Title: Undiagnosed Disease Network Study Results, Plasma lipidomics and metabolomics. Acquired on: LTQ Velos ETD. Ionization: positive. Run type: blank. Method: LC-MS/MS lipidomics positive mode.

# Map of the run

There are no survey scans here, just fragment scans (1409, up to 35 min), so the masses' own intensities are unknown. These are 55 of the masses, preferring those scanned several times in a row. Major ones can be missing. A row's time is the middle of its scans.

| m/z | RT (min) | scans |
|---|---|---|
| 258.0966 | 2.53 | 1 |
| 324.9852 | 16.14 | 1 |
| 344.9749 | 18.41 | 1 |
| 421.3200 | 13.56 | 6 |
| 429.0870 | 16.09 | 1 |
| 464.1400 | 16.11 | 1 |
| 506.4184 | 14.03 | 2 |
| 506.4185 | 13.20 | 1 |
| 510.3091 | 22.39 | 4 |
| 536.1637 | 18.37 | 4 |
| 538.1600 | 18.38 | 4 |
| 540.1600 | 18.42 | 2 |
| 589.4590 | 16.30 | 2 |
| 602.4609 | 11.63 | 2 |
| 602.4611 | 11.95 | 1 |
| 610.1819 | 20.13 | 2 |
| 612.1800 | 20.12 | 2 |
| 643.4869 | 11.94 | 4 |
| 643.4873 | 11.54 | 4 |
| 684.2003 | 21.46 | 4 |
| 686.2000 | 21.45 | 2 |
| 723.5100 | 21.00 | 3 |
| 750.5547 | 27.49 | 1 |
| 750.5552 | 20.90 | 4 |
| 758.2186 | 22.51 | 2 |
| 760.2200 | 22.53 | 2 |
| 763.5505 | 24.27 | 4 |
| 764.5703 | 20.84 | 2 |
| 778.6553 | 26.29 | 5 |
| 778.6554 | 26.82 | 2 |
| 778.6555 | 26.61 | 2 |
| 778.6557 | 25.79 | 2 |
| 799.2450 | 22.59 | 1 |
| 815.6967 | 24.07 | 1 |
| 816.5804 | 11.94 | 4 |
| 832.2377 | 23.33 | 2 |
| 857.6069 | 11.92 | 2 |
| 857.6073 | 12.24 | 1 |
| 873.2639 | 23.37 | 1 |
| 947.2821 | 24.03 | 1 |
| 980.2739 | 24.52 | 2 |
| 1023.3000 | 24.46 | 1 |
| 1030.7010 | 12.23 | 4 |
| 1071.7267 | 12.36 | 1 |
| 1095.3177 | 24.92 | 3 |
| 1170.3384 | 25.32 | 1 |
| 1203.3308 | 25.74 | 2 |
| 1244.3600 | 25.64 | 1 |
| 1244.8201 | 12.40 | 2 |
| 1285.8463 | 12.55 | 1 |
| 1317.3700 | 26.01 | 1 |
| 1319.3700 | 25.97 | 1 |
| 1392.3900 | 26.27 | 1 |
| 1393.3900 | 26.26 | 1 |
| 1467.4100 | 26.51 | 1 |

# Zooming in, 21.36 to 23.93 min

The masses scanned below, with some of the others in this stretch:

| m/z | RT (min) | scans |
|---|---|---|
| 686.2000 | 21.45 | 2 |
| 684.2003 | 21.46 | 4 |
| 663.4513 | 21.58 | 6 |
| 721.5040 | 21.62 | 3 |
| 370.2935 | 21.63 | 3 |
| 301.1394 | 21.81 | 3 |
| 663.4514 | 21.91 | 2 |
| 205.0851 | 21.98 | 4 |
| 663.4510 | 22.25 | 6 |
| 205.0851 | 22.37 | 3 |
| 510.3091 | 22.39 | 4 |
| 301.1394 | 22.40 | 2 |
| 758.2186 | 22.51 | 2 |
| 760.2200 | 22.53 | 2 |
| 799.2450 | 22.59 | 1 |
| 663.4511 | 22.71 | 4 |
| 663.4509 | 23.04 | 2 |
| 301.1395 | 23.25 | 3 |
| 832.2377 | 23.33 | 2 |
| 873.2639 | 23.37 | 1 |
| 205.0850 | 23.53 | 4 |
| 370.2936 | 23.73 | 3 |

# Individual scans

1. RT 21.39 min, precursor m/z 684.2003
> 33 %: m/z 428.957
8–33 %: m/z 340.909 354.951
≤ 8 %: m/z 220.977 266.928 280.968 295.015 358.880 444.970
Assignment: Reads as siloxane background ion. A better scan would help confirm this.

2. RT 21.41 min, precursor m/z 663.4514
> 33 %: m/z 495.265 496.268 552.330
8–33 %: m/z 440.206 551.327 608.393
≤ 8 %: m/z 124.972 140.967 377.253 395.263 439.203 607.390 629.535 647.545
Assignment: Likely Tris(2,4-di-tert-butylphenyl)phosphate, CC(C)(C)c1ccc(OP(=O)(Oc2ccc(C(C)(C)C)cc2C(C)(C)C)Oc2ccc(C(C)(C)C)cc2C(C)(C)C)c(C(C)(C)C)c1 (C42H63O4P, [M+H]+). Much of the strong signal is not assigned to this ion.

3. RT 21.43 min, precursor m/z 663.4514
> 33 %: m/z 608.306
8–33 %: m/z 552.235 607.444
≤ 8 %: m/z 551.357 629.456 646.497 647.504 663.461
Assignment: Ion formula C42H64O4P+; adduct and structure open. A better scan would help confirm this. Much of the strong signal is not assigned to this ion.

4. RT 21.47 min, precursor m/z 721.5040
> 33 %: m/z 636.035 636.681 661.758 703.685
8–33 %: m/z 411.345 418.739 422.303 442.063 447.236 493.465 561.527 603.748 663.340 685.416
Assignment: Ion formula probably C38H73O12+. A better scan would help confirm this.

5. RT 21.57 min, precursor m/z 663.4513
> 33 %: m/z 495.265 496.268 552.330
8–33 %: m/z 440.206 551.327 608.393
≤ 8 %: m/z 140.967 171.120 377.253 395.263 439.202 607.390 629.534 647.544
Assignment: Likely Tris(2,4-di-tert-butylphenyl)phosphate, CC(C)(C)c1ccc(OP(=O)(Oc2ccc(C(C)(C)C)cc2C(C)(C)C)Oc2ccc(C(C)(C)C)cc2C(C)(C)C)c(C(C)(C)C)c1 (C42H63O4P, [M+H]+). Much of the strong signal is not assigned to this ion.

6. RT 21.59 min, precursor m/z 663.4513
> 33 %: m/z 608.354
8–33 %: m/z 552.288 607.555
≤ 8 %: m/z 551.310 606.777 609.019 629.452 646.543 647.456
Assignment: Ion formula C42H64O4P+; adduct and structure open. A better scan would help confirm this. Much of the strong signal is not assigned to this ion.

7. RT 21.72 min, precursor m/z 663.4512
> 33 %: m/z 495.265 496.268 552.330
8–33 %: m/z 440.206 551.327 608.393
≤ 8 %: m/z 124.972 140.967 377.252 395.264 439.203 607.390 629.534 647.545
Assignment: Likely Tris(2,4-di-tert-butylphenyl)phosphate, CC(C)(C)c1ccc(OP(=O)(Oc2ccc(C(C)(C)C)cc2C(C)(C)C)Oc2ccc(C(C)(C)C)cc2C(C)(C)C)c(C(C)(C)C)c1 (C42H63O4P, [M+H]+). Much of the strong signal is not assigned to this ion.

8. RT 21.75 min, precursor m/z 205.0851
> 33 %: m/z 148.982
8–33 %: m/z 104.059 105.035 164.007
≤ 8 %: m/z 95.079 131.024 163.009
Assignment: Ion formula probably C12H13O3+. A better scan would help confirm this. Much of the strong signal is not assigned to this ion.

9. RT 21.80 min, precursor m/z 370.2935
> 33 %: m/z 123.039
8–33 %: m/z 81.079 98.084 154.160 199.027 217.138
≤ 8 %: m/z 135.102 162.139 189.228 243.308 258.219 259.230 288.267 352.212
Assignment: Low-mass fragments fit 154.160 C10H20N+, 135.102 C6H15O3+. No confident formula. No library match.

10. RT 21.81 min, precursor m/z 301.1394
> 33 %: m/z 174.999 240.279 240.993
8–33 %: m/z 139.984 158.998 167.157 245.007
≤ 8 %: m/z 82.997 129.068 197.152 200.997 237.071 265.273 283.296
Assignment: Ion formula C16H22NaO4+; adduct and structure open. Another ion of the same compound would help confirm this.

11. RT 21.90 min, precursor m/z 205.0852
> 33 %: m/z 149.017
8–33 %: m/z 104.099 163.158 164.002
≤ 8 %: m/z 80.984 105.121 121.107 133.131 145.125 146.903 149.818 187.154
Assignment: Ion formula probably C12H13O3+. A better scan would help confirm this. Much of the strong signal is not assigned to this ion.

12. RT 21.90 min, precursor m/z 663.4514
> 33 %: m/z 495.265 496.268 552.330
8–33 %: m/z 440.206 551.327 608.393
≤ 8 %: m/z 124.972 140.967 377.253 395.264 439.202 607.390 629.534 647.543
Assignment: Likely Tris(2,4-di-tert-butylphenyl)phosphate, CC(C)(C)c1ccc(OP(=O)(Oc2ccc(C(C)(C)C)cc2C(C)(C)C)Oc2ccc(C(C)(C)C)cc2C(C)(C)C)c(C(C)(C)C)c1 (C42H63O4P, [M+H]+). Much of the strong signal is not assigned to this ion.

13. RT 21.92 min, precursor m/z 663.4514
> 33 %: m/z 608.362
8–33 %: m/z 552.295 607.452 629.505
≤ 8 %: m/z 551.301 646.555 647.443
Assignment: Ion formula C42H64O4P+; adduct and structure open. A better scan would help confirm this. Much of the strong signal is not assigned to this ion.

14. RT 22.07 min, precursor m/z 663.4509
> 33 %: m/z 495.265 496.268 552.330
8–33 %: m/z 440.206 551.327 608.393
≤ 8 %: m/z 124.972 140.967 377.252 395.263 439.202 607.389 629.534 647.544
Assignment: Likely Tris(2,4-di-tert-butylphenyl)phosphate, CC(C)(C)c1ccc(OP(=O)(Oc2ccc(C(C)(C)C)cc2C(C)(C)C)Oc2ccc(C(C)(C)C)cc2C(C)(C)C)c(C(C)(C)C)c1 (C42H63O4P, [M+H]+). Much of the strong signal is not assigned to this ion.

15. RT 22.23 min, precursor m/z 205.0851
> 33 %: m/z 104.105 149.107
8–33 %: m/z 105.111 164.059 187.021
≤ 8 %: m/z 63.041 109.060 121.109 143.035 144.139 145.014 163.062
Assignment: No confident formula. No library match.

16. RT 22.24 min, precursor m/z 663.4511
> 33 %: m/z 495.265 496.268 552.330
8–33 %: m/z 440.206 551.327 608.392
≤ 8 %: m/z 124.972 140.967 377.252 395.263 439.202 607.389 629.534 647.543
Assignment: Likely Tris(2,4-di-tert-butylphenyl)phosphate, CC(C)(C)c1ccc(OP(=O)(Oc2ccc(C(C)(C)C)cc2C(C)(C)C)Oc2ccc(C(C)(C)C)cc2C(C)(C)C)c(C(C)(C)C)c1 (C42H63O4P, [M+H]+). Much of the strong signal is not assigned to this ion.

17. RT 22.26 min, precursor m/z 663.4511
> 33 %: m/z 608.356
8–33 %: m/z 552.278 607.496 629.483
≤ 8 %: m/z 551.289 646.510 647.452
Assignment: Ion formula C42H64O4P+; adduct and structure open. A better scan would help confirm this. Much of the strong signal is not assigned to this ion.

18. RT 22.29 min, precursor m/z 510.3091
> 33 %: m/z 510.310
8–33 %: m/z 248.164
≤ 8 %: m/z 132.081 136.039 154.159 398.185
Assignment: Likely Cyasorb, CCCCCCCCOc1ccc(-c2nc(-c3ccc(C)cc3C)nc(-c3ccc(C)cc3C)n2)c(O)c1 (C33H39N3O2, [M+H]+). Likely class: Phenol ethers.
Assigned peaks:
  132.081 = C9H10N+
  136.039 = C7H6NO2+
  154.159 = C10H20N+
  248.164 = C15H22NO2+
  398.185 = C25H24N3O2+ loss of C8H16
  510.310 = C33H40N3O2+ (precursor)
Ranked candidates for C33H39N3O2 [M+H]+:
  82% Cyasorb, CCCCCCCCOc1ccc(-c2nc(-c3ccc(C)cc3C)nc(-c3ccc(C)cc3C)n2)c(O)c1
  3% CCCCC(CC)COc1ccc(-c2nc(-c3ccc(C)cc3C)nc(-c3ccc(C)cc3C)n2)c(O)c1
  15% other

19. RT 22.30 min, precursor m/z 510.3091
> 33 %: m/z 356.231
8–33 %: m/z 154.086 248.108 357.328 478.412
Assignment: Likely Cyasorb, CCCCCCCCOc1ccc(-c2nc(-c3ccc(C)cc3C)nc(-c3ccc(C)cc3C)n2)c(O)c1 (C33H39N3O2, [M+H]+). Likely class: Phenol ethers. A better scan would help confirm this.
Assigned peaks:
  154.086 = C8H12NO2+
  248.108 = C17H14NO+
  356.231 = C21H30N3O2+ loss of C12H10
Ranked candidates for C33H39N3O2 [M+H]+:
  77% Cyasorb, CCCCCCCCOc1ccc(-c2nc(-c3ccc(C)cc3C)nc(-c3ccc(C)cc3C)n2)c(O)c1
  3% CCCCC(CC)COc1ccc(-c2nc(-c3ccc(C)cc3C)nc(-c3ccc(C)cc3C)n2)c(O)c1
  20% other

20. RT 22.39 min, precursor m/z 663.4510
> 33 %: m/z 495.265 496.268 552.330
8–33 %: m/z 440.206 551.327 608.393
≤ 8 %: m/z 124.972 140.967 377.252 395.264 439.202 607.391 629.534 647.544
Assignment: Likely Tris(2,4-di-tert-butylphenyl)phosphate, CC(C)(C)c1ccc(OP(=O)(Oc2ccc(C(C)(C)C)cc2C(C)(C)C)Oc2ccc(C(C)(C)C)cc2C(C)(C)C)c(C(C)(C)C)c1 (C42H63O4P, [M+H]+). Much of the strong signal is not assigned to this ion.

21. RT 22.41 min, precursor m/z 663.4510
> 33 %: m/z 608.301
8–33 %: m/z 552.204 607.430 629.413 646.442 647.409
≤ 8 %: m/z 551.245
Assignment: Ion formula C42H64O4P+; adduct and structure open. A better scan would help confirm this. Much of the strong signal is not assigned to this ion.

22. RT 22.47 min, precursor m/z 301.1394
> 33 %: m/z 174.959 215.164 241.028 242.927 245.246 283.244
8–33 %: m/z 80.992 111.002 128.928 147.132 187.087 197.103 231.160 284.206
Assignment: Ion formula probably C16H22NaO4+. Another ion of the same compound would help confirm this.

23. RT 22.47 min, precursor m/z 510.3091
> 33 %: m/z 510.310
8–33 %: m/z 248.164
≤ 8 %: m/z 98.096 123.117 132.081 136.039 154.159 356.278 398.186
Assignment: Likely Cyasorb, CCCCCCCCOc1ccc(-c2nc(-c3ccc(C)cc3C)nc(-c3ccc(C)cc3C)n2)c(O)c1 (C33H39N3O2, [M+H]+). Likely class: Phenol ethers.
Assigned peaks:
  98.096 = C6H12N+
  123.117 = C9H15+
  132.081 = C9H10N+
  136.039 = C7H6NO2+
  154.159 = C10H20N+
  248.164 = C15H22NO2+
  398.186 = C25H24N3O2+ loss of C8H16
  510.310 = C33H40N3O2+ (precursor)
Ranked candidates for C33H39N3O2 [M+H]+:
  80% Cyasorb, CCCCCCCCOc1ccc(-c2nc(-c3ccc(C)cc3C)nc(-c3ccc(C)cc3C)n2)c(O)c1
  3% CCCCC(CC)COc1ccc(-c2nc(-c3ccc(C)cc3C)nc(-c3ccc(C)cc3C)n2)c(O)c1
  17% other

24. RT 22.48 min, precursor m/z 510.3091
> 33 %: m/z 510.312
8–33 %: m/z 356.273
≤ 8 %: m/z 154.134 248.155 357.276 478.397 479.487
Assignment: Ion formula C33H40N3O2+; adduct and structure open. A better scan would help confirm this.

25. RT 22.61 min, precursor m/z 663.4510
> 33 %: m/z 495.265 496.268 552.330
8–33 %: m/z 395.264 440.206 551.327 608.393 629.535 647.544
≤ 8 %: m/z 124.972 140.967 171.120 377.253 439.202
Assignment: Likely Tris(2,4-di-tert-butylphenyl)phosphate, CC(C)(C)c1ccc(OP(=O)(Oc2ccc(C(C)(C)C)cc2C(C)(C)C)Oc2ccc(C(C)(C)C)cc2C(C)(C)C)c(C(C)(C)C)c1 (C42H63O4P, [M+H]+). Much of the strong signal is not assigned to this ion.

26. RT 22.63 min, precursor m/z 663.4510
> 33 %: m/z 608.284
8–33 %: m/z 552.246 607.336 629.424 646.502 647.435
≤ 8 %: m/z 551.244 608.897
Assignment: Ion formula C42H64O4P+; adduct and structure open. A better scan would help confirm this. Much of the strong signal is not assigned to this ion.

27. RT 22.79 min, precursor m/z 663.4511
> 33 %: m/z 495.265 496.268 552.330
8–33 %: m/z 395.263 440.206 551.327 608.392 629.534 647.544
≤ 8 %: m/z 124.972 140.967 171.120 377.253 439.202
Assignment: Likely Tris(2,4-di-tert-butylphenyl)phosphate, CC(C)(C)c1ccc(OP(=O)(Oc2ccc(C(C)(C)C)cc2C(C)(C)C)Oc2ccc(C(C)(C)C)cc2C(C)(C)C)c(C(C)(C)C)c1 (C42H63O4P, [M+H]+). Much of the strong signal is not assigned to this ion.

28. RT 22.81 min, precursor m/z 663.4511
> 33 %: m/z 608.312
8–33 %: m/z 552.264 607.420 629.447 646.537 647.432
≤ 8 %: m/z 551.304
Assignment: Ion formula C42H64O4P+; adduct and structure open. A better scan would help confirm this. Much of the strong signal is not assigned to this ion.

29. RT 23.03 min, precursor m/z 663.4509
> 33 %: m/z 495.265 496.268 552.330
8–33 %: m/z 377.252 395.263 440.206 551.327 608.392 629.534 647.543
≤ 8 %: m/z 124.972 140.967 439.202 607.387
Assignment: Likely Tris(2,4-di-tert-butylphenyl)phosphate, CC(C)(C)c1ccc(OP(=O)(Oc2ccc(C(C)(C)C)cc2C(C)(C)C)Oc2ccc(C(C)(C)C)cc2C(C)(C)C)c(C(C)(C)C)c1 (C42H63O4P, [M+H]+). Much of the strong signal is not assigned to this ion.

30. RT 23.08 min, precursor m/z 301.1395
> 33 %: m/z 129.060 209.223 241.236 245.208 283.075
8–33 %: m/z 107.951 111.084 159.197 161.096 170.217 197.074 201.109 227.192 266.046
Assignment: Ion formula probably C16H22NaO4+. Another ion of the same compound would help confirm this.

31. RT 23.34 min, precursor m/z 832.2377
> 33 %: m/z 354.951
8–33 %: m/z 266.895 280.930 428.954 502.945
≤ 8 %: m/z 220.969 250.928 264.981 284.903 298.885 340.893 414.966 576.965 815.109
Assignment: Reads as siloxane background ion. A better scan would help confirm this.

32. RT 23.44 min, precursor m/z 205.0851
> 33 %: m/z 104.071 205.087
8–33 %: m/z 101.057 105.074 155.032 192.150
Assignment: Ion formula probably C12H13O3+. A better scan would help confirm this.

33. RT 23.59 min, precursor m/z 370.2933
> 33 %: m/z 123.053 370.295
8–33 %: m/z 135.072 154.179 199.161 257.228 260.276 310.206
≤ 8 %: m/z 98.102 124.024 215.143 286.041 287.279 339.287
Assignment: Ranked ion formulas (unconfirmed): C21H40NO4+ 0.14. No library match.

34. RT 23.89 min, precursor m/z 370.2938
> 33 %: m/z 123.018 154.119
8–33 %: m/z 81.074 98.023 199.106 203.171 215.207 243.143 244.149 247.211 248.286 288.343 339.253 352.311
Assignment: Ion formula probably C21H40NO4+. Much of the strong signal is not assigned to this ion.

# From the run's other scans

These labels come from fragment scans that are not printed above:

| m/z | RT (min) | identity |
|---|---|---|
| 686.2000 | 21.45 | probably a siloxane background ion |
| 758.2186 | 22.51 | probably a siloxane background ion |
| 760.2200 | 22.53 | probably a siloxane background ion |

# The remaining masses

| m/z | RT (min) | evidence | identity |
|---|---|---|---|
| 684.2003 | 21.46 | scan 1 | probably a siloxane background ion |
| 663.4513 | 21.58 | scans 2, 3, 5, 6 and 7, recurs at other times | likely Tris(2,4-di-tert-butylphenyl)phosphate, C42H63O4P [M+H]+ (the spectrum may be mixed), usually a lab contaminant (perhaps background, or a peak's tail) |
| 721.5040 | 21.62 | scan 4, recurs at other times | tentatively C38H73O12+ (perhaps background, or a peak's tail) |
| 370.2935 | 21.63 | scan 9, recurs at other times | not assigned (perhaps background, or a peak's tail) |
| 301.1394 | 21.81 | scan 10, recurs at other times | probably C16H22NaO4+ (perhaps background, or a peak's tail) |
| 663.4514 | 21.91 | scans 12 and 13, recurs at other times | likely Tris(2,4-di-tert-butylphenyl)phosphate, C42H63O4P [M+H]+ (the spectrum may be mixed), usually a lab contaminant (perhaps background, or a peak's tail) |
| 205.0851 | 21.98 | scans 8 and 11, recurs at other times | tentatively C12H13O3+ (the spectrum may be mixed) (perhaps background, or a peak's tail) |
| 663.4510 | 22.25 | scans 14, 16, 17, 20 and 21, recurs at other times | likely Tris(2,4-di-tert-butylphenyl)phosphate, C42H63O4P [M+H]+ (the spectrum may be mixed), usually a lab contaminant (perhaps background, or a peak's tail) |
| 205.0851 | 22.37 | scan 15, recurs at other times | not assigned (perhaps background, or a peak's tail) |
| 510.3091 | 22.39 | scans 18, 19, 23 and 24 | likely Cyasorb, C33H39N3O2 [M+H]+, usually a lab contaminant |
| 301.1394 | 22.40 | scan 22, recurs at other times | tentatively C16H22NaO4+ (perhaps background, or a peak's tail) |
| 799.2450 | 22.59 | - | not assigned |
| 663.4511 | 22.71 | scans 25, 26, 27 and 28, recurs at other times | likely Tris(2,4-di-tert-butylphenyl)phosphate, C42H63O4P [M+H]+ (the spectrum may be mixed), usually a lab contaminant (perhaps background, or a peak's tail) |
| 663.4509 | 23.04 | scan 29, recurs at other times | likely Tris(2,4-di-tert-butylphenyl)phosphate, C42H63O4P [M+H]+ (the spectrum may be mixed), usually a lab contaminant (perhaps background, or a peak's tail) |
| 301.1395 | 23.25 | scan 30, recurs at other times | tentatively C16H22NaO4+ (perhaps background, or a peak's tail) |
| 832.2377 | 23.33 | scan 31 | probably a siloxane background ion |
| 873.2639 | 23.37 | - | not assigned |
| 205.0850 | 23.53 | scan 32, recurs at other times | tentatively C12H13O3+ (perhaps background, or a peak's tail) |
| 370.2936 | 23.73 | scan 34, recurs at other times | tentatively C21H40NO4+ (the spectrum may be mixed) (perhaps background, or a peak's tail) |